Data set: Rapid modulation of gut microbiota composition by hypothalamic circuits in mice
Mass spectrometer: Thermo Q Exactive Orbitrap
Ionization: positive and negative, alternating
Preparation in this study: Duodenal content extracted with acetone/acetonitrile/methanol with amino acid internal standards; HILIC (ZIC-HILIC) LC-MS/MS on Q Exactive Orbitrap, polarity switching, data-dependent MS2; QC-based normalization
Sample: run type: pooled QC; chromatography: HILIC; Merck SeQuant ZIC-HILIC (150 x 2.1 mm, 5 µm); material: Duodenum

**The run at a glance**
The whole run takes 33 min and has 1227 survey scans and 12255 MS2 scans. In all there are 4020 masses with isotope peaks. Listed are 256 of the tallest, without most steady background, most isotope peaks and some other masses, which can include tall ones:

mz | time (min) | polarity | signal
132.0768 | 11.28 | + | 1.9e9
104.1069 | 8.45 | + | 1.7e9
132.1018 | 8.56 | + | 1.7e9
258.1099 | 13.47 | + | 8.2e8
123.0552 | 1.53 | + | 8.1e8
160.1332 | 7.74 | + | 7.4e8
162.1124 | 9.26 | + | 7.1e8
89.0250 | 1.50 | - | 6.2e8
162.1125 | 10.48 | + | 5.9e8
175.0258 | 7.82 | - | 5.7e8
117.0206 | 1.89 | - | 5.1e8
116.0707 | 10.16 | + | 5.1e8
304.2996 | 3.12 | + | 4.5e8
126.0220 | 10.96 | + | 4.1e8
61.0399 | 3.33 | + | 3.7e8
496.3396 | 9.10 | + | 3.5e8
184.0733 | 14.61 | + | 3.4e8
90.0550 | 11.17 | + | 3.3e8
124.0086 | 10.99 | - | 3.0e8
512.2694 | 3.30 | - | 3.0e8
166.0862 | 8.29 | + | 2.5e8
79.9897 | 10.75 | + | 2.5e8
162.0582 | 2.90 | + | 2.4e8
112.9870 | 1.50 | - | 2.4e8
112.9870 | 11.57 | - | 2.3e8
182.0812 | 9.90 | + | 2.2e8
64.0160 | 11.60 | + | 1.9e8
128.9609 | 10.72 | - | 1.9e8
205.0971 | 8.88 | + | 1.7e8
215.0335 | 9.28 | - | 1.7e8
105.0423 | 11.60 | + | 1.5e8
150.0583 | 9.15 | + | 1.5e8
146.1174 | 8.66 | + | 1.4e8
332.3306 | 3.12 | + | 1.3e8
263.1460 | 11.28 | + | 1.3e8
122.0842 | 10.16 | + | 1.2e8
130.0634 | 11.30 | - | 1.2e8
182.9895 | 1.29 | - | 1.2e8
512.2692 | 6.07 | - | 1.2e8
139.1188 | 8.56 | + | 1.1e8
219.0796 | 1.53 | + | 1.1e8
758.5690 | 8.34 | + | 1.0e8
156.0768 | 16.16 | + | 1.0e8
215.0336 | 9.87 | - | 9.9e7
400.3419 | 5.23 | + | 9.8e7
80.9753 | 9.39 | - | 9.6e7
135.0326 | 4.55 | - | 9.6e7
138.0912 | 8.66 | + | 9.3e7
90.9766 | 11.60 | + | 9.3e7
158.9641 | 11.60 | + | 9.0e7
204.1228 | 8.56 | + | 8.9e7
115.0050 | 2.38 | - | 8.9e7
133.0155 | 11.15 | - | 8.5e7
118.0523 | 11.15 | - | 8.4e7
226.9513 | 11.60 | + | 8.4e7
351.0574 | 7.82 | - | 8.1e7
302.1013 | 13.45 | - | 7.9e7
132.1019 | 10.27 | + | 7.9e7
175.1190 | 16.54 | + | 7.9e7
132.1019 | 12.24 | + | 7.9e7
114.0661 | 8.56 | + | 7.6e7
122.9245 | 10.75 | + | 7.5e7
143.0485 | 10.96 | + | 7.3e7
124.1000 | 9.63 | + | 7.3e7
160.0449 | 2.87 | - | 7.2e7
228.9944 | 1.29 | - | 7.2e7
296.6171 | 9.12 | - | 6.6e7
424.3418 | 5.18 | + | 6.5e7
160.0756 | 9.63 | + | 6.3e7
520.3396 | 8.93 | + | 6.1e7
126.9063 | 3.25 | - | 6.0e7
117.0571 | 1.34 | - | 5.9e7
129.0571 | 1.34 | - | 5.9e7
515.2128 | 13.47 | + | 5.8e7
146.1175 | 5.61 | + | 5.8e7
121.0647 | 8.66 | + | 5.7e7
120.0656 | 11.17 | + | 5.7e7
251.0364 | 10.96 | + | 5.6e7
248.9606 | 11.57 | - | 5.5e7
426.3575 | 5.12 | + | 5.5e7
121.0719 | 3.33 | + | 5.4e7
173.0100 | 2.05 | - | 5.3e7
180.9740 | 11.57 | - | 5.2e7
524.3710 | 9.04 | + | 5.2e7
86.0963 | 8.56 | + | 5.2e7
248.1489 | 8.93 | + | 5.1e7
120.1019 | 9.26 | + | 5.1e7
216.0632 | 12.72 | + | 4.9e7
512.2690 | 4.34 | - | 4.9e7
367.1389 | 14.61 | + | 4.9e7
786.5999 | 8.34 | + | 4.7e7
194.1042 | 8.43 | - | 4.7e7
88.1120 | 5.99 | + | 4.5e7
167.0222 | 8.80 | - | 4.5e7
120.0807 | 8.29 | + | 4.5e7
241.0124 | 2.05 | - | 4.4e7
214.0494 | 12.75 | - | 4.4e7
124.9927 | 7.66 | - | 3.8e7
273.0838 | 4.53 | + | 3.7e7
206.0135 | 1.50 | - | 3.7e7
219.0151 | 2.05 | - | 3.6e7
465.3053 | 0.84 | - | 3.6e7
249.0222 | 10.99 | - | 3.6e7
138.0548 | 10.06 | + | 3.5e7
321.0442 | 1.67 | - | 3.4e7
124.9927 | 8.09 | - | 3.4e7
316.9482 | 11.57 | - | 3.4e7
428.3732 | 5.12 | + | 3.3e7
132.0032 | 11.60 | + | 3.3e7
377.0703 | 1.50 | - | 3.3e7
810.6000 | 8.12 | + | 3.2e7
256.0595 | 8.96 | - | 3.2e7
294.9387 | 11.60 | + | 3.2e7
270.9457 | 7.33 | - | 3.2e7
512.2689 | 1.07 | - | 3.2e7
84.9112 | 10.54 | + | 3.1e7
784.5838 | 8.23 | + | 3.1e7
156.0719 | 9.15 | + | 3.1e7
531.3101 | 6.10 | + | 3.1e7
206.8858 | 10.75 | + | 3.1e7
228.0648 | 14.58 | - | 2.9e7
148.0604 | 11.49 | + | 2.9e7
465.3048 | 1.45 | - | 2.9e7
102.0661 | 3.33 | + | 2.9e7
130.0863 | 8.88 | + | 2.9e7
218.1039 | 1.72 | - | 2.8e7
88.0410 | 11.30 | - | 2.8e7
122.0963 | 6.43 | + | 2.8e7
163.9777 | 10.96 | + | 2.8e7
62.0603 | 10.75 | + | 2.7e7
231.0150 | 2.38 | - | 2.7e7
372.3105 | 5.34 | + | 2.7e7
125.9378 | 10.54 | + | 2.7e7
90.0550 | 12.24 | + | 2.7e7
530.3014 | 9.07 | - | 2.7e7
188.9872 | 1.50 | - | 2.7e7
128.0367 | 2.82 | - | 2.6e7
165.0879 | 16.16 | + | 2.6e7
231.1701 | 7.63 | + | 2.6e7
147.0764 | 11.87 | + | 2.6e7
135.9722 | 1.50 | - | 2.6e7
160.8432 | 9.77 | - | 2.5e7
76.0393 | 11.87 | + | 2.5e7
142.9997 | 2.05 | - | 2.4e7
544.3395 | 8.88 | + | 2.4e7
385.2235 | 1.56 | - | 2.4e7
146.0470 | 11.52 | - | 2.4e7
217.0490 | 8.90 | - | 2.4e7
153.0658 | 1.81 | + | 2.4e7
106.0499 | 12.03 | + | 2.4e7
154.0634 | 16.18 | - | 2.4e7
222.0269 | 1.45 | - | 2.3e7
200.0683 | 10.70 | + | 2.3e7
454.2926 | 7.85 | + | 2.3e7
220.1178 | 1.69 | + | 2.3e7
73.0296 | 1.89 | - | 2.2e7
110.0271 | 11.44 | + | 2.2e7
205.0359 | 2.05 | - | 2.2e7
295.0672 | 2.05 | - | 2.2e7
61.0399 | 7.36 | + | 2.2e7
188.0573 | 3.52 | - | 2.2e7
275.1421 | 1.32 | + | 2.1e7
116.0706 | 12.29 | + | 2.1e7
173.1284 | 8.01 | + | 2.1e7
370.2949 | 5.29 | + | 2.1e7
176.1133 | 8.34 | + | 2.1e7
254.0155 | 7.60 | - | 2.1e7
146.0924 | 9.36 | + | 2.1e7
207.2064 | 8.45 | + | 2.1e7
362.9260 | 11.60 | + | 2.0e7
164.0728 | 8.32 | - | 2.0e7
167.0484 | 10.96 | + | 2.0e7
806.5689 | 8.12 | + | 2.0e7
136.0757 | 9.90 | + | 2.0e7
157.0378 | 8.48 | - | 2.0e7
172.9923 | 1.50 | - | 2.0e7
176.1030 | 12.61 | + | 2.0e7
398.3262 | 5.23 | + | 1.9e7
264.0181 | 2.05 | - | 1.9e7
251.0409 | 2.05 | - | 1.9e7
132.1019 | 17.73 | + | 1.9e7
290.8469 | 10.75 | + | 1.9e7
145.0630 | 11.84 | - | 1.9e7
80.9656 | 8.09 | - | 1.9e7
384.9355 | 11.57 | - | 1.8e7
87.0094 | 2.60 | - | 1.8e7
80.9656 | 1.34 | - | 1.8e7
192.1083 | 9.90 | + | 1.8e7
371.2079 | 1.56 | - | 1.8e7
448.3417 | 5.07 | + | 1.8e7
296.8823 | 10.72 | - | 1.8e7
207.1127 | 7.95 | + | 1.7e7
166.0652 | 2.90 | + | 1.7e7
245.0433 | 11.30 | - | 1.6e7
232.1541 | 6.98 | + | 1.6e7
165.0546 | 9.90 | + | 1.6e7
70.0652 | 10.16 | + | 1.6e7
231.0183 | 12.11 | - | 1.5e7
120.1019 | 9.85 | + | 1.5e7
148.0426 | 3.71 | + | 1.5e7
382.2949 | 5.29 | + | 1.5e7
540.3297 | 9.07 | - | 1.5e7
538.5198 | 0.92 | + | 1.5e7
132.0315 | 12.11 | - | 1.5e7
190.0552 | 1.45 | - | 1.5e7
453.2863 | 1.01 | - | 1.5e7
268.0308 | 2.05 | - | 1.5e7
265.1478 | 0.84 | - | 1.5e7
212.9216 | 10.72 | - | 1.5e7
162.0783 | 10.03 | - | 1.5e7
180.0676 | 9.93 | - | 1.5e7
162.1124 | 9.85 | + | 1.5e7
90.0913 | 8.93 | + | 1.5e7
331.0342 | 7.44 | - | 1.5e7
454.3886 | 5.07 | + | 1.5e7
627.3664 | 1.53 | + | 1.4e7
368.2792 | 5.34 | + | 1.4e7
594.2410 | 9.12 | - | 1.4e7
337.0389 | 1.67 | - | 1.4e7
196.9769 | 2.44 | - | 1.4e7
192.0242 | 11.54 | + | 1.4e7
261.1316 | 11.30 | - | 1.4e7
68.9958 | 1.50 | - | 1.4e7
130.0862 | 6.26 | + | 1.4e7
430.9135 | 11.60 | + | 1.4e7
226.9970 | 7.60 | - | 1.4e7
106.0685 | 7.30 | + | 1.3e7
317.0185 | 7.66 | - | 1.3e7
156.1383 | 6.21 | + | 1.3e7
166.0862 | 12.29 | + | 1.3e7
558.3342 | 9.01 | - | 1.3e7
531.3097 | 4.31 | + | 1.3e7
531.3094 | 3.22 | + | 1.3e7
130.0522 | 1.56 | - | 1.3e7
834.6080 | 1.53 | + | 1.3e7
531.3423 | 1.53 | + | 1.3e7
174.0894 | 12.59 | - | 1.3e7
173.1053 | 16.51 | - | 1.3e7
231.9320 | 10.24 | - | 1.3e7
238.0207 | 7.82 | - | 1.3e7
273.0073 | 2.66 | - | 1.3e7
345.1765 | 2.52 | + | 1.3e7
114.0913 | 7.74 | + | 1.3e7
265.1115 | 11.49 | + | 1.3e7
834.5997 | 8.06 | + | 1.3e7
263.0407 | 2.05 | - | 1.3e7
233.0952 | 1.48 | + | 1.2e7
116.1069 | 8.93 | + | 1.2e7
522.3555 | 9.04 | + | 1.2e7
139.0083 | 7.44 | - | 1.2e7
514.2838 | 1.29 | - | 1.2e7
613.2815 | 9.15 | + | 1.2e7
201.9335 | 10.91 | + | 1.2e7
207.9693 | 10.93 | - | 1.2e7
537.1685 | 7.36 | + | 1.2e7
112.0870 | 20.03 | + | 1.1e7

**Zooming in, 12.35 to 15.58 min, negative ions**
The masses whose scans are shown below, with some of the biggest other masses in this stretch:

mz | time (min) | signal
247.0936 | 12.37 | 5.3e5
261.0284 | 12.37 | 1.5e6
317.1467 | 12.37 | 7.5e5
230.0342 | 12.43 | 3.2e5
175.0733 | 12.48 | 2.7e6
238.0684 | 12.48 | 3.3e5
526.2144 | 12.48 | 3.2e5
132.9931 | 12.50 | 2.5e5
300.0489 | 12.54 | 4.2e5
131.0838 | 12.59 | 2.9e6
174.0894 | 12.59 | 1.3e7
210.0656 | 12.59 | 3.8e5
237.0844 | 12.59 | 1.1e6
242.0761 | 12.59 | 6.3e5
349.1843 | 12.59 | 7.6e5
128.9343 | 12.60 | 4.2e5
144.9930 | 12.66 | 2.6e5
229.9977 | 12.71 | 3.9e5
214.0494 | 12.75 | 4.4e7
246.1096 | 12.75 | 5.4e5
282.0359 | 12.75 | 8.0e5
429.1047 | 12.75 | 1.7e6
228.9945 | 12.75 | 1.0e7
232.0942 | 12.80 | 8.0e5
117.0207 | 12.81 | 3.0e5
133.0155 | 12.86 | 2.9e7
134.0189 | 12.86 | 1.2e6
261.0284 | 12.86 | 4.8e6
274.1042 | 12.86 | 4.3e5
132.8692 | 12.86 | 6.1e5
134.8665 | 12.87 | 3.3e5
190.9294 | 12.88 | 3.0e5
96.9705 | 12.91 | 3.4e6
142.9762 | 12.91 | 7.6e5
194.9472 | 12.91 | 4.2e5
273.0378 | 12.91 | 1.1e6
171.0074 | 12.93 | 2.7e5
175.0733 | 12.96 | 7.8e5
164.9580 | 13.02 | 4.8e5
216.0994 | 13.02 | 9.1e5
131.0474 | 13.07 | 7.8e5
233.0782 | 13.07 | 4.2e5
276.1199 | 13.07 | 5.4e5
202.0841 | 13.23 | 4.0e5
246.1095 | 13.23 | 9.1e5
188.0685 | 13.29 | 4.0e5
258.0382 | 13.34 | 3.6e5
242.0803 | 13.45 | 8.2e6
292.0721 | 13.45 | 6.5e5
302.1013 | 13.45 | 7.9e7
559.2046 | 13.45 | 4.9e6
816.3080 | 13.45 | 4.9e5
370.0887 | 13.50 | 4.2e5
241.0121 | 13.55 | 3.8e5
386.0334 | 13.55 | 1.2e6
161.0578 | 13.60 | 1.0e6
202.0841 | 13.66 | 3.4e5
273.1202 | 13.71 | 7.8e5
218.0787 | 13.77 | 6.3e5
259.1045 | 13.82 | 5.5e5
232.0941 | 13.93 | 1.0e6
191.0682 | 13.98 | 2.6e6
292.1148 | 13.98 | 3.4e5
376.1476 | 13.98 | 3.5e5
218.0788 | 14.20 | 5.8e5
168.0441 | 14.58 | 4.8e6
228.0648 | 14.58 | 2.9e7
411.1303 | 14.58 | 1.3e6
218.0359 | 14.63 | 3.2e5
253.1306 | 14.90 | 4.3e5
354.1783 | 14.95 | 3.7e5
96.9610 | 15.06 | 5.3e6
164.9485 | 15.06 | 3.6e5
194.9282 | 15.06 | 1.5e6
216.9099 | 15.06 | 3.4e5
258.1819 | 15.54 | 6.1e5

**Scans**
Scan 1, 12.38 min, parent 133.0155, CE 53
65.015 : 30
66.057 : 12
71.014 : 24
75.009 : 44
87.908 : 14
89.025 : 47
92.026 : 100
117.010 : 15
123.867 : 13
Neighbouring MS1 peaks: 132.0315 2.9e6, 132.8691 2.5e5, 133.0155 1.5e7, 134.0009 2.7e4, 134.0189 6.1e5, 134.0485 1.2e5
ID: Losses from the precursor: CO2 to 89.025. Small ions: 75.009 C2H3O3-, 71.014 C3H3O2-. Formula: undetermined. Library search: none.

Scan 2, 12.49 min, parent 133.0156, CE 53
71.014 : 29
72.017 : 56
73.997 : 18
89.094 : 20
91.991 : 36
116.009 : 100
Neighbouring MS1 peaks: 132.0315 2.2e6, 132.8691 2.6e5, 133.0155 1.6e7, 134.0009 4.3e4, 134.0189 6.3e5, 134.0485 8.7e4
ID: Best ion formula, uncertain: C5HN4O-. This scan alone may not settle the call. Some main peaks are unassigned, so the spectrum may be mixed.

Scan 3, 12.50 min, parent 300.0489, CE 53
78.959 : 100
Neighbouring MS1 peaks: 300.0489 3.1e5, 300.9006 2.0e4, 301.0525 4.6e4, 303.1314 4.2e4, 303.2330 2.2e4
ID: Tentatively N-Acetyl-glucosamine 1-phosphate, CC(=O)NC1C(OP(=O)(O)O)OC(CO)C(O)C1O or a related isomer (C8H16NO9P, [M-H]-).
Peak assignments:
78.959: O3P-
Ranked candidates for C8H16NO9P [M-H]-:
N-Acetyl-glucosamine 1-phosphate, CC(=O)NC1C(OP(=O)(O)O)OC(CO)C(O)C1O, p=0.34
PS 2:0, CC(=O)OC(CO)COP(=O)(O)OCC(N)C(=O)O, p=0.04
none of these, p=0.62

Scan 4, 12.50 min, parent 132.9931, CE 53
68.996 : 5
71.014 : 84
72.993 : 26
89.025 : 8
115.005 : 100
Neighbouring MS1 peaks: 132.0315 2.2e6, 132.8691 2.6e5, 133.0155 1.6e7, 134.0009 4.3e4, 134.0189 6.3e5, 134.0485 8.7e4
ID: Small ions: 71.014 C3H3O2-. Formula: undetermined. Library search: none. The spectrum may be mixed.

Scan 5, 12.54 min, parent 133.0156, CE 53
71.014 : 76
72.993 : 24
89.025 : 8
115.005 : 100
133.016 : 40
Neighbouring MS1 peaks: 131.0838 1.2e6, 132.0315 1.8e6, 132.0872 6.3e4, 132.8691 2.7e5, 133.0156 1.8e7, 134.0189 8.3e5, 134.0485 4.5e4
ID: Best ion formula, uncertain: C5HN4O-. This scan alone may not settle the call.

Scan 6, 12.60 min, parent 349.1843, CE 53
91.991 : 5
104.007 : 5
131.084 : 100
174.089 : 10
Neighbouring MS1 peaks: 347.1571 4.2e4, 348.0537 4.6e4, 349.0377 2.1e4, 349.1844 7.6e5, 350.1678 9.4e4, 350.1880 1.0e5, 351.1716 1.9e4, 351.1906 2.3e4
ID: Best ion formula, uncertain: C12H25N6O6-.

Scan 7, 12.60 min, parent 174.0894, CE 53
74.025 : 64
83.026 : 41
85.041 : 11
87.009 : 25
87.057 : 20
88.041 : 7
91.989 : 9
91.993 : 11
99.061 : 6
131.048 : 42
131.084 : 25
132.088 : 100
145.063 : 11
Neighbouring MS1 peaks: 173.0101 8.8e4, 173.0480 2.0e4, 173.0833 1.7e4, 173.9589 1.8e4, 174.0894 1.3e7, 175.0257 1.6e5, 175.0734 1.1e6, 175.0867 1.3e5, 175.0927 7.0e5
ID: Losses from the precursor: HNCO to 131.084, C3H9NO2 to 83.026. Small ions: 87.057 C3H7N2O-, 85.041 C3H5N2O-, 83.026 C3H3N2O-, 74.025 C2H4NO2-. Commonly read as 74.025 (glycinate), though other structures fit. Formula: undetermined. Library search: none.

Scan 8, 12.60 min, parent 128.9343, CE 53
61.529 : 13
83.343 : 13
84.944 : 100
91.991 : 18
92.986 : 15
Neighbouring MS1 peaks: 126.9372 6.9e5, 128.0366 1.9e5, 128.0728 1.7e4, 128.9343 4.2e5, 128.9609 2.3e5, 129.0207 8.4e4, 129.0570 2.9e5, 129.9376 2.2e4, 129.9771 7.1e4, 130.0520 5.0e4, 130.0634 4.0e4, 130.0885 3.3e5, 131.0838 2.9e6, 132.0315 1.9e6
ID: Likely inorganic or metal-containing ion. This scan alone may not settle the call. The spectrum may be mixed.

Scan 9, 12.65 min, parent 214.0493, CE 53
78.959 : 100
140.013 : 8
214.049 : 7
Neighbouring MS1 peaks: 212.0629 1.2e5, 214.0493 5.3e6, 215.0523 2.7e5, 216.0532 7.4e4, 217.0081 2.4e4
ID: [M-H]- of C5H14NO6P, probably glycerol-3-phosphoethanolamine, NCCOP(=O)(O)OCC(O)CO. Class: Glycerophospholipids.
Peak assignments:
214.049: C5H13NO6P- (precursor)
78.959: O3P- metaphosphate
Ranked candidates for C5H14NO6P [M-H]-:
glycerol-3-phosphoethanolamine, NCCOP(=O)(O)OCC(O)CO, p=0.77
NCCOP(=O)(O)OC(CO)CO (in silico), p=0.03
none of these, p=0.20

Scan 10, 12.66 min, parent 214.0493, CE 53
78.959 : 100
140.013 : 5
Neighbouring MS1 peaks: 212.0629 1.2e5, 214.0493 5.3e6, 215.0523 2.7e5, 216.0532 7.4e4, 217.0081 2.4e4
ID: [M-H]- of C5H14NO6P, probably glycerol-3-phosphoethanolamine, NCCOP(=O)(O)OCC(O)CO.
Peak assignments:
78.959: O3P- metaphosphate
Ranked candidates for C5H14NO6P [M-H]-:
glycerol-3-phosphoethanolamine, NCCOP(=O)(O)OCC(O)CO, p=0.74
none of these, p=0.26

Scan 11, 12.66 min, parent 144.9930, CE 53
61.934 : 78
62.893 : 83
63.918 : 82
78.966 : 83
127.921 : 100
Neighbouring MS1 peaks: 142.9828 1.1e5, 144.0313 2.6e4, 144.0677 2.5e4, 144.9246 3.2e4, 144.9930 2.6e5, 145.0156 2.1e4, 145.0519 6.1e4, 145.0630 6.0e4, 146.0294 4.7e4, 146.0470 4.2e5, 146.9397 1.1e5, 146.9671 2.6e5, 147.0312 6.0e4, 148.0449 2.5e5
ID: Likely inorganic or metal-containing ion.

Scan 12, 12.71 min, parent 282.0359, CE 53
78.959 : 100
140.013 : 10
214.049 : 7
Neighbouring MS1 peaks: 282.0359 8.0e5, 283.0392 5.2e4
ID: Appears at about the same time as scan 9, and together they fit one molecule, C5H14NO6P, as [M-H]- there and [M-H+HCOONa]- here. [M-H+HCOONa]- of C5H14NO6P, probably glycerol-3-phosphoethanolamine, NCCOP(=O)(O)OCC(O)CO. Class: Glycerophospholipids. Another ion of the same compound would help confirm this.
Peak assignments:
214.049: C5H13NO6P- (loss of CHNaO2)
78.959: O3P- metaphosphate

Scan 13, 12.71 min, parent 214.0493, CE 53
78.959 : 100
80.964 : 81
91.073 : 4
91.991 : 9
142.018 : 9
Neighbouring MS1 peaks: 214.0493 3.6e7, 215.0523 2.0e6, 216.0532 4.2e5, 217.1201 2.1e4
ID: Best ion formula, uncertain: C5H13NO6P-.
Peak assignments:
78.959: O3P-

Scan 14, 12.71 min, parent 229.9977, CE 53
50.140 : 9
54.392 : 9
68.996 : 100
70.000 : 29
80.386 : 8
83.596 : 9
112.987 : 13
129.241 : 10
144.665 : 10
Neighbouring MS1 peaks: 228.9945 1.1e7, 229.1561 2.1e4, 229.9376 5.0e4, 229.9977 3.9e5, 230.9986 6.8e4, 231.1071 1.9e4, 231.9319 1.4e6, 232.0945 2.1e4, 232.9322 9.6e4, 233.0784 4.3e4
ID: Best ion formula, uncertain: C4H3F6O4-. The selected precursor is its M+1 isotope peak.

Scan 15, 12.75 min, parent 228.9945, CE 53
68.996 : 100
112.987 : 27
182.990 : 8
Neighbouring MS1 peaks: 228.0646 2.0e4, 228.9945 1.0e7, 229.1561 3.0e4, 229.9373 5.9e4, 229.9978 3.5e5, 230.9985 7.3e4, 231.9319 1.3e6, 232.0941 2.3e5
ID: Best ion formula, uncertain: C4H3F6O4-.
Peak assignments:
182.990: C3HF6O2- (loss of CH2O2)
68.996: CF3-

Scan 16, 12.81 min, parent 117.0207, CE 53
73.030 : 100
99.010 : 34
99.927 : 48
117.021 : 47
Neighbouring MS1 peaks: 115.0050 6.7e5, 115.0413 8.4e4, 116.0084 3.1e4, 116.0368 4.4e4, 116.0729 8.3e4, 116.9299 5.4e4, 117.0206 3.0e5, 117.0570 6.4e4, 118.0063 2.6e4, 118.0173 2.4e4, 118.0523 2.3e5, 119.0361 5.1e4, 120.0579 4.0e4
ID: Best ion formula, uncertain: C5HN4-. Another ion of the same compound would help confirm this.

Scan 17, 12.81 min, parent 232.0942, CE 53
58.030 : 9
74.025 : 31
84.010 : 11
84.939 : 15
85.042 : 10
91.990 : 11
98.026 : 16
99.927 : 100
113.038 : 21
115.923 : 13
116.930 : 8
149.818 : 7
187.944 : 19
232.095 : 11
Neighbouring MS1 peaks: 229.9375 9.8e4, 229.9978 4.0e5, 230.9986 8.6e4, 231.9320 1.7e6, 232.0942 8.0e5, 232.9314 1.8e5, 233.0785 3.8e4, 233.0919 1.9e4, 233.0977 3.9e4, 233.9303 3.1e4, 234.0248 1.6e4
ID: Small ions: 74.025 C2H4NO2-, 58.030 C2H4NO-. Commonly read as 74.025 (glycinate), though other structures fit. Formula: undetermined. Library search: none. The spectrum may be mixed.

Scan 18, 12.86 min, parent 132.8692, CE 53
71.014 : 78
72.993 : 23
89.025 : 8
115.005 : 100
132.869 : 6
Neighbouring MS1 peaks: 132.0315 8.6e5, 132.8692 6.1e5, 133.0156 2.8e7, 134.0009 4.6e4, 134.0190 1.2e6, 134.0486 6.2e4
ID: Formula: undetermined. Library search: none. The spectrum may be mixed.

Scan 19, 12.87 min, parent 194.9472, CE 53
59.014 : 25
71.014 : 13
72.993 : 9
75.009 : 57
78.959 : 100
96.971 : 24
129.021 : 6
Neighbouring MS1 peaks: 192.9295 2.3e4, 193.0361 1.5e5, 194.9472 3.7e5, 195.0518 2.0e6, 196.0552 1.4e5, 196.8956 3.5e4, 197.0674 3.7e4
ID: Likely salt cluster ion: C2H5O6PK-. The spectrum may be mixed.

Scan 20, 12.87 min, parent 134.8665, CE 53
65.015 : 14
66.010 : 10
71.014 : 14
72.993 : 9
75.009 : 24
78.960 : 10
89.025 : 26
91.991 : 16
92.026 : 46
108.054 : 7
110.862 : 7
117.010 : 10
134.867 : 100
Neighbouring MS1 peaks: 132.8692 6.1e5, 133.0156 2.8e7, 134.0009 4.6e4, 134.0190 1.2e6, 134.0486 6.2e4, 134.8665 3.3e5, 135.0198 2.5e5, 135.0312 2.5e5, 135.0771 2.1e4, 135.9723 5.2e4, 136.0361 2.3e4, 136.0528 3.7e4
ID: Formula: undetermined. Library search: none. The spectrum may be mixed.

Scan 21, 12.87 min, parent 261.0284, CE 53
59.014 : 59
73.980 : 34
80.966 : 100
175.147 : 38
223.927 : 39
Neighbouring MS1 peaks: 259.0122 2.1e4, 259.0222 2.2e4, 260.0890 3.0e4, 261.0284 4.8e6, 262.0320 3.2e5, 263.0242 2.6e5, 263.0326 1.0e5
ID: Best ion formula, uncertain: C6H13O9S-.
Peak assignments:
80.966: HO3S-
59.014: C2H3O2-
Ranked candidates for C6H14O9S [M-H]-:
O=S(O)OC(O)C(O)C(O)C(O)C(O)CO, p=0.27
1,2,3,4,5,6-hexahydroxyhexane-2-sulfonic acid, O=S(=O)(O)C(O)(CO)C(O)C(O)C(O)CO, p=0.06
none of these, p=0.67

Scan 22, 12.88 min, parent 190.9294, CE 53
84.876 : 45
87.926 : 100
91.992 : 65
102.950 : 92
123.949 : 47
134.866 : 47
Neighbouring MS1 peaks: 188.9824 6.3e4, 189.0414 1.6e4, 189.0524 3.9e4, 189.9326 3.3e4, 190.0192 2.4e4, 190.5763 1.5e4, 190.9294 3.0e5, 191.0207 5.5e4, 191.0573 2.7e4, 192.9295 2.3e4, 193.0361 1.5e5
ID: Likely inorganic or metal-containing ion.

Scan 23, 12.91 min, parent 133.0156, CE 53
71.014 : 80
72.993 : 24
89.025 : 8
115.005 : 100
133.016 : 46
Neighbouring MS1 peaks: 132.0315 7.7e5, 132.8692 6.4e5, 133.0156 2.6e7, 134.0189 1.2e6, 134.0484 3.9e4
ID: Best ion formula, uncertain: C5HN4O-. This scan alone may not settle the call.

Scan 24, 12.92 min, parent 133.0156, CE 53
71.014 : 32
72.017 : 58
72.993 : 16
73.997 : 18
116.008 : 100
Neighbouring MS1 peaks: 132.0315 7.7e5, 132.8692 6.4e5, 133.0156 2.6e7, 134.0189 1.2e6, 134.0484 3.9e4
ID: Best ion formula, uncertain: C5HN4O-. This scan alone may not settle the call. Some main peaks are unassigned, so the spectrum may be mixed.

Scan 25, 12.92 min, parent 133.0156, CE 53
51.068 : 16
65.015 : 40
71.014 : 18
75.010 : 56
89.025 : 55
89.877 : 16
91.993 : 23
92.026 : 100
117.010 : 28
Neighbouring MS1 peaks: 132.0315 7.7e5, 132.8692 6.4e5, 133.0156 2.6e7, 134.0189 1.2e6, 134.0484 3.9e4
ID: Best ion formula, uncertain: C5HN4O-. Some main peaks are unassigned, so the spectrum may be mixed.

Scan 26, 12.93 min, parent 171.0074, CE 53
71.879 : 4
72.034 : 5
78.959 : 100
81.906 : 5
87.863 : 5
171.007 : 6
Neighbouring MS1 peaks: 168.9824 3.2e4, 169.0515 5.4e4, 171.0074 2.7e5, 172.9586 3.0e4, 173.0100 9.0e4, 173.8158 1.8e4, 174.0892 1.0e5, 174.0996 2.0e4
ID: Likely inorganic or metal-containing ion.

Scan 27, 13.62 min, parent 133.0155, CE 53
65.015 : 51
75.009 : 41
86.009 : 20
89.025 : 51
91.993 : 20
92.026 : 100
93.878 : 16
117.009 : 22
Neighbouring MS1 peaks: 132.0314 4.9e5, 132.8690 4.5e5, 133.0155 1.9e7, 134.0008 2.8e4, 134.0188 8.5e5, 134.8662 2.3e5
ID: Best ion formula, uncertain: C5HN4O-. This scan alone may not settle the call. Some main peaks are unassigned, so the spectrum may be mixed.

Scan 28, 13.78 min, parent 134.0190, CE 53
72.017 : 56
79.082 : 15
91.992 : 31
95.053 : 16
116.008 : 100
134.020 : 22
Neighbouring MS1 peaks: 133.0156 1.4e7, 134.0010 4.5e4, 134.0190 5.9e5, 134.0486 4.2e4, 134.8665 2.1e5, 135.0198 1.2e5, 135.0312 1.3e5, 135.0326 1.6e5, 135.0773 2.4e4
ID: Best ion formula, uncertain: C5HN4O-. The selected precursor is its M+1 isotope peak.

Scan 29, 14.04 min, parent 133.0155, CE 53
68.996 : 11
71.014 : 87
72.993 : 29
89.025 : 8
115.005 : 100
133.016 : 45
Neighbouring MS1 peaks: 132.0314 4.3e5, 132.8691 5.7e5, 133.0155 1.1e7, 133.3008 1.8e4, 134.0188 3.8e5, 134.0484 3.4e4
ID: Best ion formula, uncertain: C5HN4O-. This scan alone may not settle the call.

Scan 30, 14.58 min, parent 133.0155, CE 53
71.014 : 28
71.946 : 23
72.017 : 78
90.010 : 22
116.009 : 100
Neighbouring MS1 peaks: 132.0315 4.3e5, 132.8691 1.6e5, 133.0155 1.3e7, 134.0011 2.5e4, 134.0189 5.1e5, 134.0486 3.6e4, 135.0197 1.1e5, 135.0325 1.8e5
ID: Best ion formula, uncertain: C5HN4O-. This scan alone may not settle the call. Some main peaks are unassigned, so the spectrum may be mixed.

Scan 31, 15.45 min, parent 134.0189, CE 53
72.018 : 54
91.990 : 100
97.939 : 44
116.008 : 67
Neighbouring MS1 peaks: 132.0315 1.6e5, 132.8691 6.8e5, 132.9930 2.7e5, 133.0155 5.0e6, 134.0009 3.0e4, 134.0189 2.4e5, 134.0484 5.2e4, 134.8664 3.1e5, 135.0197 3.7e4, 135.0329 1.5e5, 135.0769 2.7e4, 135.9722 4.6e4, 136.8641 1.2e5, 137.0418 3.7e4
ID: Best ion formula, uncertain: C5HN4O-. The selected precursor is its M+1 isotope peak.

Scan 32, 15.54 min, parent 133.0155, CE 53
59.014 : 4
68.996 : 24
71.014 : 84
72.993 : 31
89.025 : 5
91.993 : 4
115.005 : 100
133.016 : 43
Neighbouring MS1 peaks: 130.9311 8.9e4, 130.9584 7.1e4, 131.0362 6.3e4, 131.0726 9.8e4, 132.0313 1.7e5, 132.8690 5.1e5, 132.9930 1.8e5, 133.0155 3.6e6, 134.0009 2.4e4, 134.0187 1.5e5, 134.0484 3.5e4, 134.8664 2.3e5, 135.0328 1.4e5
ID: Best ion formula, uncertain: C5HN4O-. This scan alone may not settle the call.

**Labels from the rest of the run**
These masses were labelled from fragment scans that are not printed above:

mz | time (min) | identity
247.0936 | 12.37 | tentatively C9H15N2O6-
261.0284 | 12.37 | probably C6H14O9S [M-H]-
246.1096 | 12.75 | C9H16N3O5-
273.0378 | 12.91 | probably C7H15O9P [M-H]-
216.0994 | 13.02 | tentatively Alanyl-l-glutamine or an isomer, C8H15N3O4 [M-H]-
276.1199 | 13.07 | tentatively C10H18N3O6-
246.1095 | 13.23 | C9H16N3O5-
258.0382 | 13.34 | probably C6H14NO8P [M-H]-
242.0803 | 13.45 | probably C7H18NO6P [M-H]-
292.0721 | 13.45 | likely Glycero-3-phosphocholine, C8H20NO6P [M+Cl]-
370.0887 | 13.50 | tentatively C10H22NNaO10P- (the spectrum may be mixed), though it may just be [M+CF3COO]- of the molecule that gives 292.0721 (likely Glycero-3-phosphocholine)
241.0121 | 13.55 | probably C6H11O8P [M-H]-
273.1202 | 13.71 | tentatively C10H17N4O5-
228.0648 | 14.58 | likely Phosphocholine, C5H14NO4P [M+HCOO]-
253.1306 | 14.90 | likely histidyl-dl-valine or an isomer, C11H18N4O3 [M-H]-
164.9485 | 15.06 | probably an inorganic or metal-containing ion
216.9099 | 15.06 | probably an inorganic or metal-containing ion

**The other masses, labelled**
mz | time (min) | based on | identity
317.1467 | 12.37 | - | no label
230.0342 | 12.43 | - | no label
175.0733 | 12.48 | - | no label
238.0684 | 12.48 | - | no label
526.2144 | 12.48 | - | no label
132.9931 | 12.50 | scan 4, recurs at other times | no label (perhaps background, or a peak's tail)
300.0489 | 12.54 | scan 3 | tentatively N-Acetyl-glucosamine 1-phosphate or an isomer, C8H16NO9P [M-H]-
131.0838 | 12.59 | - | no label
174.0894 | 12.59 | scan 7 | no label
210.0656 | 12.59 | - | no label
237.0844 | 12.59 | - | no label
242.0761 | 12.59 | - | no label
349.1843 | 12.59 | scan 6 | tentatively C12H25N6O6-
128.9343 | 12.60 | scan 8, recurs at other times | probably an inorganic or metal-containing ion (perhaps background, or a peak's tail)
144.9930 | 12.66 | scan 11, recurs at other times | probably an inorganic or metal-containing ion (perhaps background, or a peak's tail)
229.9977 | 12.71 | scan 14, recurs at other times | perhaps an isotope peak of C4H3F6O4- (perhaps background, or a peak's tail)
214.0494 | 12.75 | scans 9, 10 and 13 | likely glycerol-3-phosphoethanolamine, C5H14NO6P [M-H]-
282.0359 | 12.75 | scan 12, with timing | probably [M-H+HCOONa]- of the molecule that gives 214.0494 (likely glycerol-3-phosphoethanolamine)
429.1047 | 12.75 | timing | probably [2M-H]- of the molecule that gives 214.0494 (likely glycerol-3-phosphoethanolamine)
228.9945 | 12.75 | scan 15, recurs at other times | tentatively C4H3F6O4- (perhaps background, or a peak's tail)
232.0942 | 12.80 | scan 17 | no label
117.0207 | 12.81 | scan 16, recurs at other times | tentatively C5HN4- (perhaps background, or a peak's tail)
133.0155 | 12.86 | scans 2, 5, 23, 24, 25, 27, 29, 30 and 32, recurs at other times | tentatively C5HN4O- (the spectrum may be mixed) (perhaps background, or a peak's tail)
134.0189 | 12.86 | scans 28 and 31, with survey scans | probably an isotope peak of 133.0155
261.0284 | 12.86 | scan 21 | tentatively C6H13O9S-
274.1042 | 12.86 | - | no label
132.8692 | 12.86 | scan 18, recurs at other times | no label (perhaps background, or a peak's tail)
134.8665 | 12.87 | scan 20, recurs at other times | no label (perhaps background, or a peak's tail)
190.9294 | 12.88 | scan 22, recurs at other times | probably an inorganic or metal-containing ion (perhaps background, or a peak's tail)
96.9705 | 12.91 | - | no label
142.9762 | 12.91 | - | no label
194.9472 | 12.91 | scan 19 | probably a salt cluster ion
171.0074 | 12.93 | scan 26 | probably an inorganic or metal-containing ion
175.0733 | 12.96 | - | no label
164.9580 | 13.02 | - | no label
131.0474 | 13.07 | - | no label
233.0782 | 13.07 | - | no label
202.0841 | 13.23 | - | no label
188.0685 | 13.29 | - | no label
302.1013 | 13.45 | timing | probably [M+HCOO]- of the molecule that gives 292.0721 (likely Glycero-3-phosphocholine)
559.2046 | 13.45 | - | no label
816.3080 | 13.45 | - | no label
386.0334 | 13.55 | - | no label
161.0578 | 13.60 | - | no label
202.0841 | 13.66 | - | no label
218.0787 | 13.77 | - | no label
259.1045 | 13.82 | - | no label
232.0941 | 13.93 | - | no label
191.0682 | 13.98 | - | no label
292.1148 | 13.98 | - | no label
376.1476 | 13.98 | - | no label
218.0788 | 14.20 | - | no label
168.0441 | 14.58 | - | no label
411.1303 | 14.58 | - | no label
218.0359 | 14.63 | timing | probably [M+Cl]- of the molecule that gives 228.0648 (likely Phosphocholine)
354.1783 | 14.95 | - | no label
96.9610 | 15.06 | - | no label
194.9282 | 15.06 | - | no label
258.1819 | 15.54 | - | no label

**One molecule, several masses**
- At 12.75 min, 3 masses probably come from one molecule, likely glycerol-3-phosphoethanolamine (C5H14NO6P): 214.0494 [M-H]-, 282.0359 [M-H+HCOONa]- and 429.1047 [2M-H]-.
- At 13.45 min, 2 masses probably come from one molecule, likely Glycero-3-phosphocholine (C8H20NO6P): 292.0721 [M+Cl]- and 302.1013 [M+HCOO]-.
- At 14.58 min, 2 masses probably come from one molecule, likely Phosphocholine (C5H14NO4P): 228.0648 [M+HCOO]- and 218.0359 [M+Cl]-.